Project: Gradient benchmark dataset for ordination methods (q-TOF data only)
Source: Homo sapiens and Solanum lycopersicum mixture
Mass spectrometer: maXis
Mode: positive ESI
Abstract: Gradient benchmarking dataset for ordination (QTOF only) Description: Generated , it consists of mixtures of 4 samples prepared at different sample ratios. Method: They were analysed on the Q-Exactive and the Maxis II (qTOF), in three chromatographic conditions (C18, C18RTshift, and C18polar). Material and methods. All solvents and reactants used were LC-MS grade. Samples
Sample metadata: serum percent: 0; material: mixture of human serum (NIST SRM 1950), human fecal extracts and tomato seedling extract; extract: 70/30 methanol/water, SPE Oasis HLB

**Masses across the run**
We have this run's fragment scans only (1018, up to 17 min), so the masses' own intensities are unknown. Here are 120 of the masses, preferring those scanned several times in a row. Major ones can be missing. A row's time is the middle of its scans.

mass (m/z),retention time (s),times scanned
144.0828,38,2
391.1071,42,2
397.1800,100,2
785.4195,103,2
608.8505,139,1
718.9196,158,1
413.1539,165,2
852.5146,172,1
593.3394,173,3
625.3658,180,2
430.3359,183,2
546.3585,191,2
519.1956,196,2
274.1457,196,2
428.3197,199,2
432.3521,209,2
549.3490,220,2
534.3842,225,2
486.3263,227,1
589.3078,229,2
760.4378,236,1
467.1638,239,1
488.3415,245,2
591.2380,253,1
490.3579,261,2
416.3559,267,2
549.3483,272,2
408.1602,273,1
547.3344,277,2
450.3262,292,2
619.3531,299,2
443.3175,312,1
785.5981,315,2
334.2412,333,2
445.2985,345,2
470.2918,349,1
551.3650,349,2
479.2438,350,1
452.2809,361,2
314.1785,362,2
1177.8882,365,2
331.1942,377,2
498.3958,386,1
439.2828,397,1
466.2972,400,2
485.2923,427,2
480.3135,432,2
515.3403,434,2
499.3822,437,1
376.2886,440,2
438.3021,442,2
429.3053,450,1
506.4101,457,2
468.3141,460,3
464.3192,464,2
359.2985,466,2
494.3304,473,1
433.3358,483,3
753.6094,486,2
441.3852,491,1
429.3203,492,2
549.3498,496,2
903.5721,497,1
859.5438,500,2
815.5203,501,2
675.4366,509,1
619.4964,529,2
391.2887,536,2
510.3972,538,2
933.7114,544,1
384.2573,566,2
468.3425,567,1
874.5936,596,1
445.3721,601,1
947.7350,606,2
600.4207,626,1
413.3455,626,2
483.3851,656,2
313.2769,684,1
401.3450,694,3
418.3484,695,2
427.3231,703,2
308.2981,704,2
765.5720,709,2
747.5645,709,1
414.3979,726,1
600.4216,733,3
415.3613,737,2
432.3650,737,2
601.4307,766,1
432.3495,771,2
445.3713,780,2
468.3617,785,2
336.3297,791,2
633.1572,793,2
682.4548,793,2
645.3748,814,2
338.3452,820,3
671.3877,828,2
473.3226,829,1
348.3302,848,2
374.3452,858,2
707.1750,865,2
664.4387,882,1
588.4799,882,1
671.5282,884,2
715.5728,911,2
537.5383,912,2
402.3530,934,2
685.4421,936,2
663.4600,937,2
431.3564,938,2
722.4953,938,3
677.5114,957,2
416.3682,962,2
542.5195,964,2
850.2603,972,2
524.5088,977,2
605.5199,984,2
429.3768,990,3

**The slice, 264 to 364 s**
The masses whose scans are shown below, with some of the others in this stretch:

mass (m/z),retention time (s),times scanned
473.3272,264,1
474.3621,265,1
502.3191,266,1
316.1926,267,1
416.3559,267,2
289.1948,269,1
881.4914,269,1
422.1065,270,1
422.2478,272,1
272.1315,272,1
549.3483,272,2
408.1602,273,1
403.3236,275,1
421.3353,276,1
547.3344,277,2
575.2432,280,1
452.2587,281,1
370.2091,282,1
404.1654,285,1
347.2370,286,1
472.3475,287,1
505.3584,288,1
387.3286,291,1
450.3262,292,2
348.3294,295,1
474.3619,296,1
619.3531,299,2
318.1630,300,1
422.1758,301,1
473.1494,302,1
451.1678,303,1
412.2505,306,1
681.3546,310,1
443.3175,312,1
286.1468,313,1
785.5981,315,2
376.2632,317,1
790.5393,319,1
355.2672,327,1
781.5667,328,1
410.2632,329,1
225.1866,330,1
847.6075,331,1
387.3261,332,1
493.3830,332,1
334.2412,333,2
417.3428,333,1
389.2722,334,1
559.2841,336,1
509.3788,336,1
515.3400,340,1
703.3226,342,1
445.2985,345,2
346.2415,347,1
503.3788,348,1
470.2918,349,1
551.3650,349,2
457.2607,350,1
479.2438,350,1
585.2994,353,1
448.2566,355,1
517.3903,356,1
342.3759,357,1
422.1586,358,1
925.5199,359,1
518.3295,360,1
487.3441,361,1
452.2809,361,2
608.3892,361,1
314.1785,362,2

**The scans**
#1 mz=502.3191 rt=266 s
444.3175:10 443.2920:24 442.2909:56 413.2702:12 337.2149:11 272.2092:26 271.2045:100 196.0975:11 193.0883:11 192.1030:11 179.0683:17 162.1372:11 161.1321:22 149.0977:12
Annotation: Ion formula probably C27H45NNaO6+.
Peaks:
161.1321 = C12H17+
179.0683 = C8H12NaO3+
192.1030 = C11H14NO2+
193.0883 = C14H11N+•
196.0975 = C10H14NO3+
271.2045 = C17H28NaO+
337.2149 = C21H30NaO2+
413.2702 = C26H37O4+

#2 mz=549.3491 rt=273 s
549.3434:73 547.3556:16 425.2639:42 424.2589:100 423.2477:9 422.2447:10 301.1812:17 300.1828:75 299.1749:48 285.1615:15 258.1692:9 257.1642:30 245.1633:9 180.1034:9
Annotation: Ion formula probably C32H45N4O4+.
Peaks:
257.1642 = C16H21N2O+
285.1615 = C17H21N2O2+
299.1749 = C18H23N2O2+
300.1828 = C18H24N2O2+•
301.1812 = C19H25O3+
422.2447 = C25H32N3O3+
424.2589 = C25H34N3O3+
549.3434 = C32H45N4O4+ (precursor)

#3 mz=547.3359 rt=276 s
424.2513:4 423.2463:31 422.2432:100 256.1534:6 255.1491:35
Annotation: Ion C32H43N4O4+, likely [M+H]+ of C32H42N4O4; structure open. Likely class: Tetrapyrroles and derivatives.
Peaks:
255.1491 = C16H19N2O+
422.2432 = C25H32N3O3+

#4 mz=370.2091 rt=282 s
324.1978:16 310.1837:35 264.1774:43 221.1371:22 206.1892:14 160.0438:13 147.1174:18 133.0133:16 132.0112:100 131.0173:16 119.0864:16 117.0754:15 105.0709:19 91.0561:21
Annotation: Ion formula probably C19H32NO4S+.
Peaks:
105.0709 = C8H9+
119.0864 = C9H11+
131.0173 = C5H7O2S+
132.0112 = C4H6NO2S+
147.1174 = C11H15+
160.0438 = C6H10NO2S+
264.1774 = C16H26NS+
310.1837 = C17H28NO2S+ loss of C2H4O2

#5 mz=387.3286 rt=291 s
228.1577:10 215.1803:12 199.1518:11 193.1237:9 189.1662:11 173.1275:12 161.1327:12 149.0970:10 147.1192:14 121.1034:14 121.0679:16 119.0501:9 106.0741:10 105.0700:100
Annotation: Ion formula probably C26H43O2+.
Peaks:
105.0700 = C8H9+
119.0501 = C8H7O+
149.0970 = C10H13O+
161.1327 = C12H17+
215.1803 = C16H23+

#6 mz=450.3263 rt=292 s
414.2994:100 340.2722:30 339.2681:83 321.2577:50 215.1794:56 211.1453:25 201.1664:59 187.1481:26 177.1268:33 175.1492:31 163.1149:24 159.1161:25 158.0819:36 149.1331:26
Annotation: Likely Glycoursodeoxycholic acid, CC(CCC(=O)NCC(=O)O)C1CCC2C3C(O)CC4CC(O)CCC4(C)C3CCC12C or a close isomer (C26H43NO5, [M+H]+). Likely class: Steroids and steroid derivatives. This scan alone may not settle the call.
Peaks:
149.1331 = C11H17+
158.0819 = C7H12NO3+
175.1492 = C13H19+
177.1268 = C12H17O+
187.1481 = C14H19+
215.1794 = C16H23+
321.2577 = C24H33+
339.2681 = C24H35O+
414.2994 = C26H40NO3+ loss of 2 H2O

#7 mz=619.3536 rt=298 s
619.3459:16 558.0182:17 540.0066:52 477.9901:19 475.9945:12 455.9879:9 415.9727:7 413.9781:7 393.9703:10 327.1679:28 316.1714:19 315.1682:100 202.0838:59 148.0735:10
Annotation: Likely Stercobilinogen, CCC1C(=O)NC(Cc2[nH]c(Cc3[nH]c(CC4NC(=O)C(C)C4CC)c(C)c3CCC(=O)O)c(CCC(=O)O)c2C)C1C (C33H48N4O6, [M+Na]+).
Peaks:
148.0735 = C7H11NNaO+
202.0838 = C10H13NNaO2+
619.3459 = C33H48N4NaO6+ (precursor)
Structure candidates for C33H48N4O6 [M+Na]+, most likely first:
0.71 Stercobilinogen, CCC1C(=O)NC(Cc2[nH]c(Cc3[nH]c(CC4NC(=O)C(C)C4CC)c(C)c3CCC(=O)O)c(CCC(=O)O)c2C)C1C
0.29 something else

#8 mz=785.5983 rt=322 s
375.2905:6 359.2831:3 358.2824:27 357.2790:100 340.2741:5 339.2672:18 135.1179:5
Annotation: Composition C48H81O8+; not identified further. This scan alone may not settle the call.
Peaks:
135.1179 = C10H15+
357.2790 = C24H37O2+
375.2905 = C24H39O3+

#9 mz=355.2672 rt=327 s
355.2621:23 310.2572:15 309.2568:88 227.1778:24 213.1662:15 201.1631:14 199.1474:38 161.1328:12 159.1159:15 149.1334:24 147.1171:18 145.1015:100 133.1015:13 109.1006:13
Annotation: [M+H-2H2O]+ of C24H38O4; a weak lead is 12-Ketolithocholic acid, CC(CCC(=O)O)C1CCC2C3CCC4CC(O)CCC4(C)C3CC(=O)C12C or something close to it. Likely class: Steroids and steroid derivatives.
Peaks:
109.1006 = C8H13+
133.1015 = C10H13+
145.1015 = C11H13+
147.1171 = C11H15+
149.1334 = C11H17+
161.1328 = C12H17+
309.2568 = C23H33+ loss of CH2O2
355.2621 = C24H35O2+ (precursor)
Structure candidates for C24H38O4 [M+H-2H2O]+, most likely first:
0.40 12-Ketolithocholic acid, CC(CCC(=O)O)C1CCC2C3CCC4CC(O)CCC4(C)C3CC(=O)C12C
0.60 something else

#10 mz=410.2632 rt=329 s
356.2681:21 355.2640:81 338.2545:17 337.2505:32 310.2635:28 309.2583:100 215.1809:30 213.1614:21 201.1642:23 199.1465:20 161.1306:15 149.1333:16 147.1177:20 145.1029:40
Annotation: Low-mass fragments fit 149.1333 C11H17+, 147.1177 C11H15+.

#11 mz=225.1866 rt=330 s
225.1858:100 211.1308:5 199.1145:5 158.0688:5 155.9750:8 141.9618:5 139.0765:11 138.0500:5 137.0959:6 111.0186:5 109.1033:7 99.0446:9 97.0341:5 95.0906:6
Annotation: Composition C14H25O2+; not identified further.

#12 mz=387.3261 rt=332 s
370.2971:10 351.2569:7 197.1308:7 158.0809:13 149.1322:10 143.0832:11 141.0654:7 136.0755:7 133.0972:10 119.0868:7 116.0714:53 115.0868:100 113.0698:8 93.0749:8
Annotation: Ion formula probably C21H43N2O4+.
Peaks:
115.0868 = C5H11N2O+
116.0714 = C5H10NO2+
133.0972 = C5H13N2O2+
136.0755 = C8H10NO+
141.0654 = C6H9N2O2+
149.1322 = C11H17+
158.0809 = C7H12NO3+
370.2971 = C21H40NO4+ loss of NH3

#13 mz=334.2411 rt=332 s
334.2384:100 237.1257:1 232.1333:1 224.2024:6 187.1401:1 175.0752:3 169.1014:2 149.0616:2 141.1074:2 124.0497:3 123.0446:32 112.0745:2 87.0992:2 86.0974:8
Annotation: Ion C20H32NO3+, likely [M+H]+ of C20H31NO3; structure open.
Peaks:
86.0974 = C5H12N+
123.0446 = C7H7O2+
169.1014 = C13H13+
175.0752 = C11H11O2+
224.2024 = C14H26NO+
232.1333 = C14H18NO2+
334.2384 = C20H32NO3+ (precursor)

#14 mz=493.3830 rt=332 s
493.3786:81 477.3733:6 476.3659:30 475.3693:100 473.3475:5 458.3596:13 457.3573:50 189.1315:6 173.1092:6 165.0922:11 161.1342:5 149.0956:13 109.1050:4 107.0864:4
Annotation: Ion formula probably C32H49N2O2+. This scan alone may not settle the call.
Peaks:
107.0864 = C8H11+
149.0956 = C10H13O+
165.0922 = C10H13O2+
457.3573 = C32H45N2+ loss of 2 H2O
475.3693 = C32H47N2O+ loss of H2O
493.3786 = C32H49N2O2+ (precursor)

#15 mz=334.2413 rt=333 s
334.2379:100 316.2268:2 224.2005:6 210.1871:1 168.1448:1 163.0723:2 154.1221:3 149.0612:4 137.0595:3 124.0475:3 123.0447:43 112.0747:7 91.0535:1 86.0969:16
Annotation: Composition C20H32NO3+; not identified further. This scan alone may not settle the call.
Peaks:
86.0969 = C5H12N+
123.0447 = C7H7O2+
137.0595 = C8H9O2+
154.1221 = C9H16NO+
224.2005 = C14H26NO+
316.2268 = C20H30NO2+ loss of H2O
334.2379 = C20H32NO3+ (precursor)

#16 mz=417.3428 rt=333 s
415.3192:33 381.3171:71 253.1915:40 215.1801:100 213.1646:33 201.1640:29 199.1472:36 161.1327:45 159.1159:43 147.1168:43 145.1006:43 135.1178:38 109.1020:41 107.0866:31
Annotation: Likely 5beta-cholestane-3alpha,7alpha,12alpha,24,26-pentol, CC(CO)C(O)CCC(C)C1CCC2C3C(O)CC4CC(O)CCC4(C)C3CC(O)C12C or a close isomer (C27H48O5, [M+H-2H2O]+). Likely class: Steroids and steroid derivatives.
Peaks:
107.0866 = C8H11+
109.1020 = C8H13+
135.1178 = C10H15+
145.1006 = C11H13+
147.1168 = C11H15+
161.1327 = C12H17+
201.1640 = C15H21+
213.1646 = C16H21+
215.1801 = C16H23+
381.3171 = C27H41O+ loss of 2 H2O

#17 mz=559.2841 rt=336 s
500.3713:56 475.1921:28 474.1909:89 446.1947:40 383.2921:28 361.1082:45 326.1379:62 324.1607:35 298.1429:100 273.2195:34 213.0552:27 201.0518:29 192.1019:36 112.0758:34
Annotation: Ion formula probably C33H39N2O6+.
Peaks:
112.0758 = C6H10NO+
192.1019 = C11H14NO2+
201.0518 = C7H9N2O5+
213.0552 = C13H9O3+
298.1429 = C15H22O6+•
324.1607 = C20H22NO3+
326.1379 = C19H20NO4+
361.1082 = C22H17O5+
474.1909 = C28H28NO6+ loss of C5H11N
Structure candidates for C33H38N2O6 [M+H]+, most likely first:
0.07 O=C(C1C=CC(c2ccc3c(c2)OCO3)C(C(=O)N2CCCCC2)C1Cc1ccc2c(c1)OCO2)N1CCCCC1 (in silico)
0.03 O=C(C1C=CC(c2ccc3c(c2)OCO3)C(Cc2ccc3c(c2)OCO3)C1C(=O)N1CCCCC1)N1CCCCC1 (in silico)
0.90 something else

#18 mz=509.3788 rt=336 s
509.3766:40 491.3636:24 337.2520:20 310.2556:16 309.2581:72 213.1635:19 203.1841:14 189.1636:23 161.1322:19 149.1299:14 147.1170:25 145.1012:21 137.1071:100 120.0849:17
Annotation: Ion formula probably C32H49N2O3+.
Peaks:
137.1071 = C8H13N2+
145.1012 = C11H13+
147.1170 = C11H15+
161.1322 = C12H17+
189.1636 = C14H21+
213.1635 = C16H21+
309.2581 = C23H33+
337.2520 = C24H33O+
491.3636 = C32H47N2O2+ loss of H2O
509.3766 = C32H49N2O3+ (precursor)

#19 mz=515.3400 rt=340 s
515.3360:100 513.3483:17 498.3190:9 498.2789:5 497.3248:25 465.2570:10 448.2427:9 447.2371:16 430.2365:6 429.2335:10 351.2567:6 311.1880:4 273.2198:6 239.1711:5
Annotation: Ion formula probably C29H48NaO6+. This scan alone may not settle the call.

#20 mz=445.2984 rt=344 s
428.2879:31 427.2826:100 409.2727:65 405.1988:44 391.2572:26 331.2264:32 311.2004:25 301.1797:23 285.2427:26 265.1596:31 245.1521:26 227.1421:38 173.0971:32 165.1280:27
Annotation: Composition C27H41O5+; not identified further. This scan alone may not settle the call.

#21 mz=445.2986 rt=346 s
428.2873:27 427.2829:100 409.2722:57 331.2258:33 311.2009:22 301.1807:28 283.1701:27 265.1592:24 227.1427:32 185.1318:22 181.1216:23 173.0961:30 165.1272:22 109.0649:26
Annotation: Ion C27H41O5+, likely [M+H]+ of C27H40O5; structure open.
Peaks:
109.0649 = C7H9O+
165.1272 = C11H17O+
173.0961 = C12H13O+
227.1427 = C16H19O+
283.1701 = C19H23O2+
301.1807 = C19H25O3+
311.2009 = C21H27O2+
Structure candidates for C27H40O5 [M+H]+, most likely first:
0.10 CC1CCC2(OC1)OC1CC3C4CCC5=CC(O)C(O)CC5(C)C4CC(=O)C3(C)C1C2C
0.05 CC1CCC2(OC1)OC1CC3C4CCC5CC(=O)CCC5(C)C4CC(=O)C3(C)C1(O)C2C
0.85 something else

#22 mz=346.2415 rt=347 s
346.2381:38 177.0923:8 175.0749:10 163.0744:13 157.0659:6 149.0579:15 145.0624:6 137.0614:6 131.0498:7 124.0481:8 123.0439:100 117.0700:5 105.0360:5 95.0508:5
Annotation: Ion formula probably C21H32NO3+. This scan alone may not settle the call.
Peaks:
117.0700 = C9H9+
123.0439 = C7H7O2+
131.0498 = C9H7O+
157.0659 = C11H9O+
175.0749 = C11H11O2+
177.0923 = C11H13O2+
346.2381 = C21H32NO3+ (precursor)

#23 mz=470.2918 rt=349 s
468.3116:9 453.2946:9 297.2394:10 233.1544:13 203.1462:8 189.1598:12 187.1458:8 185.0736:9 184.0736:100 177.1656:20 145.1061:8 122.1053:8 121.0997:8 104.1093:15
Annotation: Ion formula probably C21H45NO8P+.
Peaks:
184.0736 = C5H15NO4P+
233.1544 = C15H21O2+

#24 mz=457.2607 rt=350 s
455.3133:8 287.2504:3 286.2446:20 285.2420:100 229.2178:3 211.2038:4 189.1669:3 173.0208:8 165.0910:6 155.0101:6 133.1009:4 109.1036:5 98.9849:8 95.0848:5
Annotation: Tentatively the lipid LPG 14:0 (C20H41O9P, [M+H]+).
Peaks:
95.0848 = C7H11+
98.9849 = H4O4P+
155.0101 = C3H8O5P+
165.0910 = C10H13O2+
173.0208 = C3H10O6P+
285.2420 = C17H33O3+

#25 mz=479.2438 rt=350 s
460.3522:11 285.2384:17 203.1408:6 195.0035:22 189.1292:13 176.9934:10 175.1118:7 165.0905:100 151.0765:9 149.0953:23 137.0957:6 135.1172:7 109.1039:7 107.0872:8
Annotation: Elutes with scan 24, and the two masses fit one molecule, C20H41O9P, as [M+H]+ there and [M+Na]+ here. Tentatively the lipid LPG 14:0 (C20H41O9P, [M+Na]+). This ion alone may not settle the call.
Peaks:
135.1172 = C10H15+
137.0957 = C9H13O+
151.0765 = C9H11O2+
165.0905 = C10H13O2+
175.1118 = C12H15O+
176.9934 = C3H7NaO5P+
195.0035 = C3H9NaO6P+

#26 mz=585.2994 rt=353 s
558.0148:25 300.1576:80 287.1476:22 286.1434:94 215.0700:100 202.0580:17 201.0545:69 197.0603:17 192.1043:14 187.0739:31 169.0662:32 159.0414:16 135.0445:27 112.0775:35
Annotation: Ion C35H41N2O6+, likely [M+H]+ of C35H40N2O6; structure open.
Peaks:
135.0445 = C8H7O2+
197.0603 = C13H9O2+
201.0545 = C12H9O3+
215.0700 = C13H11O3+
286.1434 = C17H20NO3+
300.1576 = C15H24O6+•

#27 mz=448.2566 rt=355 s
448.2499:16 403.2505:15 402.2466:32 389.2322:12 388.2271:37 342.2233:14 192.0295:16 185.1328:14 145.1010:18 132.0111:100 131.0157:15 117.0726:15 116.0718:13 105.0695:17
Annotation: Neutral losses: CH2O2 to 402.2466. Low-mass fragments fit 145.1010 C11H13+, 105.0695 C8H9+.

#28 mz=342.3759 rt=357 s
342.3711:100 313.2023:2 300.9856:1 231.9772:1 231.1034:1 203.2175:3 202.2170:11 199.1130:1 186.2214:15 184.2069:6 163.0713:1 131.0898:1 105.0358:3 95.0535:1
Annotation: Ranked ion formulas (unconfirmed): C22H48NO+, score 0.33.

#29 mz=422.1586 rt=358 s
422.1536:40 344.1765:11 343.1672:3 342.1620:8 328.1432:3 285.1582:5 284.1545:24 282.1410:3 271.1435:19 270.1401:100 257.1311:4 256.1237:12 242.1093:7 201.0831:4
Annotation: [M+H]+ of C20H24FN3O4S; a weak lead is CC(C)c1nc(N(C)S(C)(=O)=O)nc(-c2ccc(F)cc2)c1C=CC1OCCO1 or something close to it.
Peaks:
242.1093 = C14H13FN3+
256.1237 = C12H20N2O2S+•
270.1401 = C16H17FN3+
342.1620 = C19H21FN3O2+ loss of CH4O2S
344.1765 = C19H23FN3O2+ loss of CH2O2S
422.1536 = C20H25FN3O4S+ (precursor)

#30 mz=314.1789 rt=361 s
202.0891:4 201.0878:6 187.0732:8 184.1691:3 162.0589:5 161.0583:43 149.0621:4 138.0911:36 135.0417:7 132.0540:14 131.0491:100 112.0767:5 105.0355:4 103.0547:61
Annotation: Ion formula probably C19H24NO3+. This scan alone may not settle the call.
Peaks:
103.0547 = C8H7+
112.0767 = C6H10NO+
131.0491 = C9H7O+
138.0911 = C8H12NO+

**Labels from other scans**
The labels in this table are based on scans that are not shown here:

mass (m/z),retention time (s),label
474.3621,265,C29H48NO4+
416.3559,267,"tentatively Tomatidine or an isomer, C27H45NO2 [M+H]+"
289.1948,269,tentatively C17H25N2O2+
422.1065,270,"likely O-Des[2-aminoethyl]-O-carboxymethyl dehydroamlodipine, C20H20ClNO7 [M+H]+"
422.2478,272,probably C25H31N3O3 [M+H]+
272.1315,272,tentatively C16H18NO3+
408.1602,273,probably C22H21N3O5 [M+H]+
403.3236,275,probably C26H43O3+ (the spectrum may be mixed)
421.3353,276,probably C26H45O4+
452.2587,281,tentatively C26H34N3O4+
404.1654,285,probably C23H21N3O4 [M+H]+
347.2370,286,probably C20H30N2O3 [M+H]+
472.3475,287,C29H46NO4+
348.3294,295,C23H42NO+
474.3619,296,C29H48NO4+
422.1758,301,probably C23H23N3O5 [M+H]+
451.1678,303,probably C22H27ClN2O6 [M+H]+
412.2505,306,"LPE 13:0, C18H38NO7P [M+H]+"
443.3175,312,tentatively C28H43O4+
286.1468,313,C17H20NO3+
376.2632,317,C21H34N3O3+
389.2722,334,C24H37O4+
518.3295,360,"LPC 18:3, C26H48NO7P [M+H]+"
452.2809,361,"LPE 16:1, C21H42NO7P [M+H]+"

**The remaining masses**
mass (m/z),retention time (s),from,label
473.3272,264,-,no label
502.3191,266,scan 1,tentatively C27H45NNaO6+
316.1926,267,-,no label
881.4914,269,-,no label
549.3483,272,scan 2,tentatively C32H45N4O4+
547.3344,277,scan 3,probably C32H42N4O4 [M+H]+
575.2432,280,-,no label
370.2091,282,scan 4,tentatively C19H32NO4S+
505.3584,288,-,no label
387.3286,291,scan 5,tentatively C26H43O2+
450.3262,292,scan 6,"likely Glycoursodeoxycholic acid or an isomer, C26H43NO5 [M+H]+"
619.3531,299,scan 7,"likely Stercobilinogen, C33H48N4O6 [M+Na]+"
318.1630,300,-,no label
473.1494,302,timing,probably [M+Na]+ of the molecule that gives 451.1678 (C22H27ClN2O6)
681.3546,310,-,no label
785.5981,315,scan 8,probably C48H81O8+
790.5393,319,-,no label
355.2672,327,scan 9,"tentatively 12-Ketolithocholic acid or an isomer, C24H38O4 [M+H-2H2O]+"
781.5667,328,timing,probably [2M+H]+ of the molecule that gives 355.2672 (tentatively 12-Ketolithocholic acid or an isomer)
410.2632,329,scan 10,no label
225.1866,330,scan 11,probably C14H25O2+
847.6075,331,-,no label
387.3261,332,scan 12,tentatively C21H43N2O4+
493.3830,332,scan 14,tentatively C32H49N2O2+
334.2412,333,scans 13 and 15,probably C20H31NO3 [M+H]+
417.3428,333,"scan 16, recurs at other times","likely 5beta-cholestane-3alpha,7alpha,12alpha,24,26-pentol or an isomer, C27H48O5 [M+H-2H2O]+ (perhaps background, or a peak's tail)"
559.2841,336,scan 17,tentatively C33H39N2O6+
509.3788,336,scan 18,tentatively C32H49N2O3+
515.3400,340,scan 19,tentatively C29H48NaO6+
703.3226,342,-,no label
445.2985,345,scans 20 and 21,probably C27H40O5 [M+H]+
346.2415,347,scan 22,tentatively C21H32NO3+
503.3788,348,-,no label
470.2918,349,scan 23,tentatively C21H45NO8P+
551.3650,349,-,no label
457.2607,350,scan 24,"tentatively LPG 14:0, C20H41O9P [M+H]+"
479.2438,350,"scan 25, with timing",probably [M+Na]+ of the molecule that gives 457.2607 (tentatively LPG 14:0)
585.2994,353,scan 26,probably C35H40N2O6 [M+H]+
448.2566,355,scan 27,no label
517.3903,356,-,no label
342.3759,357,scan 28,no label
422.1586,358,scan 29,"tentatively CC(C)c1nc(N(C)S(C)(=O)=O)nc(-c2ccc(F)cc2)c1C=CC1OCCO1 or an isomer, C20H24FN3O4S [M+H]+"
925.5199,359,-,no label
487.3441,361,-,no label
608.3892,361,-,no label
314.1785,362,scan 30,tentatively C19H24NO3+

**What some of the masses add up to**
- At 303 s, 2 masses probably come from one molecule, C22H27ClN2O6: 451.1678 [M+H]+ and 473.1494 [M+Na]+.
- At 327 s, 2 masses probably come from one molecule, tentatively 12-Ketolithocholic acid or an isomer (C24H38O4): 355.2672 [M+H-2H2O]+ and 781.5667 [2M+H]+.
- At 350 s, 2 masses probably come from one molecule, tentatively LPG 14:0 (C20H41O9P): 457.2607 [M+H]+ and 479.2438 [M+Na]+.